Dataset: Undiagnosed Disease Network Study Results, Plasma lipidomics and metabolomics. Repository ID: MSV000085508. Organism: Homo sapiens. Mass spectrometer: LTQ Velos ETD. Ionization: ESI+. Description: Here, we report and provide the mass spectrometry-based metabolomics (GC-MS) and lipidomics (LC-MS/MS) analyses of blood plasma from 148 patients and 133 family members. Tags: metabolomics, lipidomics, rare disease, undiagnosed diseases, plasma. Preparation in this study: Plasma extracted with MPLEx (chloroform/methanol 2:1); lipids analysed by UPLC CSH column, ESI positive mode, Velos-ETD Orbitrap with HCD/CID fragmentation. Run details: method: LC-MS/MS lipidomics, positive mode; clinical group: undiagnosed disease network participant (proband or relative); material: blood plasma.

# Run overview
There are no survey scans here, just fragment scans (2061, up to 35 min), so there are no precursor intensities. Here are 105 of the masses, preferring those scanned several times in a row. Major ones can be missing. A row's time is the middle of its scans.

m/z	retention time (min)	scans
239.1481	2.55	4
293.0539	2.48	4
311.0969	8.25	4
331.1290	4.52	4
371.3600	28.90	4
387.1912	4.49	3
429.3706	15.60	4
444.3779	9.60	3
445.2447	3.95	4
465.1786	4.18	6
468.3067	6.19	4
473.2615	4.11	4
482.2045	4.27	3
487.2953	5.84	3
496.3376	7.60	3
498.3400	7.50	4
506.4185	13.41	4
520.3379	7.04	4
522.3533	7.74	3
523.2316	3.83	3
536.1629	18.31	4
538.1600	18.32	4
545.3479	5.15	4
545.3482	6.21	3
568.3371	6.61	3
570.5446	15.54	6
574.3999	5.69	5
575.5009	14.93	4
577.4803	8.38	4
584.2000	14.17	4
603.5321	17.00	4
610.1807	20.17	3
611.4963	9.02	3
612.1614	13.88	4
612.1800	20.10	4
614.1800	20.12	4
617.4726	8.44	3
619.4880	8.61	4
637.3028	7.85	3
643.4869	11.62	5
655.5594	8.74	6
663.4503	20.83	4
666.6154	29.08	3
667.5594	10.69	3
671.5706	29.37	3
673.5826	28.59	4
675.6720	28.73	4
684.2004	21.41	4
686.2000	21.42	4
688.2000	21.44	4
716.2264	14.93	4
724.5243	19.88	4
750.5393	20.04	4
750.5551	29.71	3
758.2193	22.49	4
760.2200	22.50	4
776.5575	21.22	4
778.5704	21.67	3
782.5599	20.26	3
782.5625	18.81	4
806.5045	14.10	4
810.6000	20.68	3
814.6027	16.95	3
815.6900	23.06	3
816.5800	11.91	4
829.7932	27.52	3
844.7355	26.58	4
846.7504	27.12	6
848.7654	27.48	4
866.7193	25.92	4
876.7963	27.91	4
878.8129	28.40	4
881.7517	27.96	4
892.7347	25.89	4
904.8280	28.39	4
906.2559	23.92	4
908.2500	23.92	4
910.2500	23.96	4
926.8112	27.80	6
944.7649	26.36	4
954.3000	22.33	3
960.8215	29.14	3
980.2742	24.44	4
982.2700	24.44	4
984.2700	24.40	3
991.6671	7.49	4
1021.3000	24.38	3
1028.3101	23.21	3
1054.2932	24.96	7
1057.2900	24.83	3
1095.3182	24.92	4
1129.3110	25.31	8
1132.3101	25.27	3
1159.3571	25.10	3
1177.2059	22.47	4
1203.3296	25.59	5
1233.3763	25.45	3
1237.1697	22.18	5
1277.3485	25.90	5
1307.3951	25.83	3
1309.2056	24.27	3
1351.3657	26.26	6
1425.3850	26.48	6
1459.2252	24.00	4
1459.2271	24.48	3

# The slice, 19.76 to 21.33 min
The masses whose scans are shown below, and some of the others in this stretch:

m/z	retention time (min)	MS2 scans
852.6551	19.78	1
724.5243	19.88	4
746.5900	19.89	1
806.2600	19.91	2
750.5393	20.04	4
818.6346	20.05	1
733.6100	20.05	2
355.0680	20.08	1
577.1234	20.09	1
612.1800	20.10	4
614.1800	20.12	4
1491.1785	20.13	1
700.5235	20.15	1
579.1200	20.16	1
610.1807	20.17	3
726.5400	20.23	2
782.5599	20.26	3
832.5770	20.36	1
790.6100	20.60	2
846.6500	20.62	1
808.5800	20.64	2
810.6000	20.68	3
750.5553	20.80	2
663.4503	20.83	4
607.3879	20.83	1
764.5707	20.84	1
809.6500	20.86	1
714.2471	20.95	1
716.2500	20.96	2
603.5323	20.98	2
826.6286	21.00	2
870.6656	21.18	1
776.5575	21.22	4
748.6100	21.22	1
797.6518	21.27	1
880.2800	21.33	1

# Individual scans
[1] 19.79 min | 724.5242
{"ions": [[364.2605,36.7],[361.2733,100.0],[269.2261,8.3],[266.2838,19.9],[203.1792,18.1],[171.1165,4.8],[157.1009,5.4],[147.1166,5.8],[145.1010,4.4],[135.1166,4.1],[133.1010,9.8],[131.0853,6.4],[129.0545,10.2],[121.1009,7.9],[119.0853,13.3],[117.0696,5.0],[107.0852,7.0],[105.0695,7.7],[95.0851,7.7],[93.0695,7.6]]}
Ion formula C41H75NO7P+; adduct and structure open. Likely class: Glycerophospholipids.
Peaks:
  93.0695 C7H9+
  95.0851 C7H11+
  105.0695 C8H9+
  107.0852 C8H11+
  117.0696 C9H9+
  119.0853 C9H11+
  121.1009 C9H13+
  129.0545 C6H9O3+
  131.0853 C10H11+
  133.1010 C10H13+
  135.1166 C10H15+
  145.1010 C11H13+
  147.1166 C11H15+
  157.1009 C12H13+
  171.1165 C13H15+
  203.1792 C15H23+
  266.2838 C18H36N+
  269.2261 C20H29+
  361.2733 C23H37O3+
  364.2605 C18H39NO4P+

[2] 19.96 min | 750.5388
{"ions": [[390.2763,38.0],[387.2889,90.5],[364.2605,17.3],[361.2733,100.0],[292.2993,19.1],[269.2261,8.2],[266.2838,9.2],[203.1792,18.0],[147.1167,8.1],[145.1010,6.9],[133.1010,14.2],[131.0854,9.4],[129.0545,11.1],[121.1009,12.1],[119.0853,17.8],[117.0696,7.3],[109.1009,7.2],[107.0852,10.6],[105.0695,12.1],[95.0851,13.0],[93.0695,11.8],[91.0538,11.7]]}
Ion formula C43H77NO7P+; adduct and structure open.
Peaks:
  91.0538 C7H7+
  93.0695 C7H9+
  95.0851 C7H11+
  105.0695 C8H9+
  107.0852 C8H11+
  109.1009 C8H13+
  117.0696 C9H9+
  119.0853 C9H11+
  121.1009 C9H13+
  129.0545 C6H9O3+
  131.0854 C10H11+
  133.1010 C10H13+
  145.1010 C11H13+
  147.1167 C11H15+
  203.1792 C15H23+
  266.2838 C18H36N+
  269.2261 C20H29+
  292.2993 C20H38N+
  361.2733 C23H37O3+
  364.2605 C18H39NO4P+
  387.2889 C25H39O3+
  390.2763 C20H41NO4P+

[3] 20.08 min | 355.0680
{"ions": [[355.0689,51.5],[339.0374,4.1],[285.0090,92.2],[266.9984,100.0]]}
Reads as siloxane background ion.

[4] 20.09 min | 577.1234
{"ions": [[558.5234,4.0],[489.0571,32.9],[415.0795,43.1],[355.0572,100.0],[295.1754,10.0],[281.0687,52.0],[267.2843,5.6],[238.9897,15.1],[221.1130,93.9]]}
Reads as siloxane background ion. A better scan would help confirm this.

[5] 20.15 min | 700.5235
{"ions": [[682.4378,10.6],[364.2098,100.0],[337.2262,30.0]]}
Ion formula probably C39H75NO7P+. A better scan would help confirm this.

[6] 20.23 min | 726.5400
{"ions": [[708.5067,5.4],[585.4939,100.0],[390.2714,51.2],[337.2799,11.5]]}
Ion formula probably C41H77NO7P+.

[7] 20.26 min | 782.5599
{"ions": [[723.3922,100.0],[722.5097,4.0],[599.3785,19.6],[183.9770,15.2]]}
Ion formula C42H82NNaO8P+; adduct and structure open. A better scan would help confirm this. Some main peaks are unassigned, so the spectrum may be mixed.

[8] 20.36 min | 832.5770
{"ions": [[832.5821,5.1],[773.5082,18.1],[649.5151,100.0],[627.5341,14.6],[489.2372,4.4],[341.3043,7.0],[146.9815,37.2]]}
A weak lead: PC 38:4, C46H84NO8P, [M+Na]+.
Peaks:
  146.9815 C2H5NaO4P+
  341.3043 C21H41O3+
  489.2372 C25H39NaO6P+
  627.5341 C41H71O4+
  773.5082 C43H75NaO8P+ (C3H9N lost)
  832.5821 precursor

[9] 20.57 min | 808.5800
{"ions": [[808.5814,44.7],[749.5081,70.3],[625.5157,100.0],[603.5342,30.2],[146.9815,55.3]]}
Ion formula probably C44H84NNaO8P+.
Peaks:
  146.9815 C2H5NaO4P+
  603.5342 C39H71O4+
  749.5081 C41H75NaO8P+ (C3H9N lost)
  808.5814 precursor

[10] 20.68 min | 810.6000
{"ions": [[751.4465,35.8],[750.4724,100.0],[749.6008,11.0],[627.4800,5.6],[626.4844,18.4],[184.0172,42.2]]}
Ion formula probably C46H85NO8P+. Some main peaks are unassigned, so the spectrum may be mixed.

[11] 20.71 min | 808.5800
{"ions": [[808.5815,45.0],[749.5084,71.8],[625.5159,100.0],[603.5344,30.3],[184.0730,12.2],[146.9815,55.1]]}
Ion formula probably C44H84NNaO8P+. Likely class: Glycerophospholipids.
Peaks:
  146.9815 C2H5NaO4P+
  603.5344 C39H71O4+
  749.5084 C41H75NaO8P+ (C3H9N lost)
  808.5815 precursor

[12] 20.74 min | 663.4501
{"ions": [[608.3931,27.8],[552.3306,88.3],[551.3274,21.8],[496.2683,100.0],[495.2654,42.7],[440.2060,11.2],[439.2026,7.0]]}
Likely Tris(2,4-di-tert-butylphenyl)phosphate, CC(C)(C)c1ccc(OP(=O)(Oc2ccc(C(C)(C)C)cc2C(C)(C)C)Oc2ccc(C(C)(C)C)cc2C(C)(C)C)c(C(C)(C)C)c1 (C42H63O4P, [M+H]+). Some main peaks are unassigned, so the spectrum may be mixed.

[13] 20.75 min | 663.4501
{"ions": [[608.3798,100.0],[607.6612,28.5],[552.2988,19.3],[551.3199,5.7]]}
Ion formula C42H64O4P+; adduct and structure open. A better scan would help confirm this. Some main peaks are unassigned, so the spectrum may be mixed.

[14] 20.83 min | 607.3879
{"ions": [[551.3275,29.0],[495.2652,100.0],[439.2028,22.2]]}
C38H56O4P+; most likely C38H55O4P as [M+H]+. No structure assigned. Likely class: Organic phosphoric acids and derivatives.
Peaks:
  439.2028 C26H32O4P+
  495.2652 C30H40O4P+
  551.3275 C34H48O4P+ (C4H8 lost)
Candidates for C38H55O4P [M+H]+, with the chance of each:
  CC(C)(C)c1ccc(OP(=O)(Oc2ccc(C(C)(C)C)cc2C(C)(C)C)Oc2ccc(C(C)(C)C)cc2C(C)(C)C)cc1 (in silico) 0.16
  (2-tert-butylphenyl) bis(2,4-ditert-butylphenyl) phosphate, CC(C)(C)c1ccc(OP(=O)(Oc2ccccc2C(C)(C)C)Oc2ccc(C(C)(C)C)cc2C(C)(C)C)c(C(C)(C)C)c1 0.04
  other 0.80

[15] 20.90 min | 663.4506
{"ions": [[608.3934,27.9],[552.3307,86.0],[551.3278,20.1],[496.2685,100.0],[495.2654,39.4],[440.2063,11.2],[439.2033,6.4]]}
Likely Tris(2,4-di-tert-butylphenyl)phosphate, CC(C)(C)c1ccc(OP(=O)(Oc2ccc(C(C)(C)C)cc2C(C)(C)C)Oc2ccc(C(C)(C)C)cc2C(C)(C)C)c(C(C)(C)C)c1 (C42H63O4P, [M+H]+). Some main peaks are unassigned, so the spectrum may be mixed.

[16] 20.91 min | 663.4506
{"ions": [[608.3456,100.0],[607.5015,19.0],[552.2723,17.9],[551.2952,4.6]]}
Ion formula C42H64O4P+; adduct and structure open. A better scan would help confirm this. Some main peaks are unassigned, so the spectrum may be mixed.

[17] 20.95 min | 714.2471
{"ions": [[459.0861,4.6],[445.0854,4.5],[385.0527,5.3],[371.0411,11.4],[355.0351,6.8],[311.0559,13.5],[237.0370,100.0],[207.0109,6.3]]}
Formula candidates: C34H40N3O14+, score 0.10.

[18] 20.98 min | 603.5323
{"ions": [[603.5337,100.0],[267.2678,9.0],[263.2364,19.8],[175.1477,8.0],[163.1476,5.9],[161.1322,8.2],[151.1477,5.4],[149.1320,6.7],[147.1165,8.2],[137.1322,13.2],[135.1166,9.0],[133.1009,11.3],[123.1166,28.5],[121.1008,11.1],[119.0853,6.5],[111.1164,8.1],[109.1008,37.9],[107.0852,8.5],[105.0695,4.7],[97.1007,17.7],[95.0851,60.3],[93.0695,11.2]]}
C39H71O4+; most likely C39H72O5 as [M+H-H2O]+. No structure assigned. Likely class: Glycerolipids.
Peaks:
  93.0695 C7H9+
  95.0851 C7H11+
  97.1007 C7H13+
  105.0695 C8H9+
  107.0852 C8H11+
  109.1008 C8H13+
  111.1164 C8H15+
  119.0853 C9H11+
  121.1008 C9H13+
  123.1166 C9H15+
  133.1009 C10H13+
  135.1166 C10H15+
  137.1322 C10H17+
  147.1165 C11H15+
  149.1320 C11H17+
  151.1477 C11H19+
  161.1322 C12H17+
  163.1476 C12H19+
  175.1477 C13H19+
  263.2364 C18H31O+
  267.2678 C18H35O+
  603.5337 precursor

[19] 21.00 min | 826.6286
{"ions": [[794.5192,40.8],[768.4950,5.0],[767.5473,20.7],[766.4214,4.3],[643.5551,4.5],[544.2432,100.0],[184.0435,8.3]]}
Ion formula C47H89NO8P+; adduct and structure open. A better scan would help confirm this. Some main peaks are unassigned, so the spectrum may be mixed.

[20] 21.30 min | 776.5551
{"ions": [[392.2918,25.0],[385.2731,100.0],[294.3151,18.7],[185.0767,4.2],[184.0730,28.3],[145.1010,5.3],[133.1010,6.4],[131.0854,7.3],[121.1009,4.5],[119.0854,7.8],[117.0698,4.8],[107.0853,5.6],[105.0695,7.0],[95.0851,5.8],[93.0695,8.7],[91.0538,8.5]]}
Ion formula C45H79NO7P+; adduct and structure open.
Peaks:
  91.0538 C7H7+
  93.0695 C7H9+
  95.0851 C7H11+
  105.0695 C8H9+
  107.0853 C8H11+
  117.0698 C9H9+
  119.0854 C9H11+
  121.1009 C9H13+
  131.0854 C10H11+
  133.1010 C10H13+
  145.1010 C11H13+
  184.0730 C5H15NO4P+
  294.3151 C20H40N+
  385.2731 C25H37O3+
  392.2918 C20H43NO4P+

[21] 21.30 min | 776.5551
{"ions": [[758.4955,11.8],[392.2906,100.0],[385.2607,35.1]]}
Ion formula probably C45H79NO7P+. Likely class: Glycerophospholipids.
Peaks:
  385.2607 C24H35NO3+•
  392.2906 C20H43NO4P+

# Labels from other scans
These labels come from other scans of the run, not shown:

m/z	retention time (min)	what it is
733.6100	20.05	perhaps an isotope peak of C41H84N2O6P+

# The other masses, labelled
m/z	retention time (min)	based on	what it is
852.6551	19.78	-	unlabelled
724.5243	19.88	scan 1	C41H75NO7P+
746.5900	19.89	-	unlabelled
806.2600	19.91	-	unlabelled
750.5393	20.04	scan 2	C43H77NO7P+
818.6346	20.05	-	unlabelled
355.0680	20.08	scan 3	probably a siloxane background ion
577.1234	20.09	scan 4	probably a siloxane background ion
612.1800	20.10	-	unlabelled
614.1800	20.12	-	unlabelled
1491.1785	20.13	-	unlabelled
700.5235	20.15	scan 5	tentatively C39H75NO7P+
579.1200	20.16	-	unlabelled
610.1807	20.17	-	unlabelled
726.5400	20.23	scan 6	tentatively C41H77NO7P+
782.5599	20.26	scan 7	probably C42H82NNaO8P+ (the spectrum may be mixed)
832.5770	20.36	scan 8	tentatively PC 38:4, C46H84NO8P [M+Na]+
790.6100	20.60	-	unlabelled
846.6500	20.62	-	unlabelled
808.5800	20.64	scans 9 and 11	tentatively C44H84NNaO8P+
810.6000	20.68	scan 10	tentatively C46H85NO8P+ (the spectrum may be mixed)
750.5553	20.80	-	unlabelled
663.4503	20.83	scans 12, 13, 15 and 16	likely Tris(2,4-di-tert-butylphenyl)phosphate, C42H63O4P [M+H]+ (the spectrum may be mixed), usually a lab contaminant
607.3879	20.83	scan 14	probably C38H55O4P [M+H]+
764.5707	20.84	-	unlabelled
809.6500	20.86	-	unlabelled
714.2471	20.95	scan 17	unlabelled
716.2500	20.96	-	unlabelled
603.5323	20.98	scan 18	probably C39H72O5 [M+H-H2O]+
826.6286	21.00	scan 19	probably C47H89NO8P+ (the spectrum may be mixed)
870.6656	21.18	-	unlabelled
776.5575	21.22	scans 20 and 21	C45H79NO7P+
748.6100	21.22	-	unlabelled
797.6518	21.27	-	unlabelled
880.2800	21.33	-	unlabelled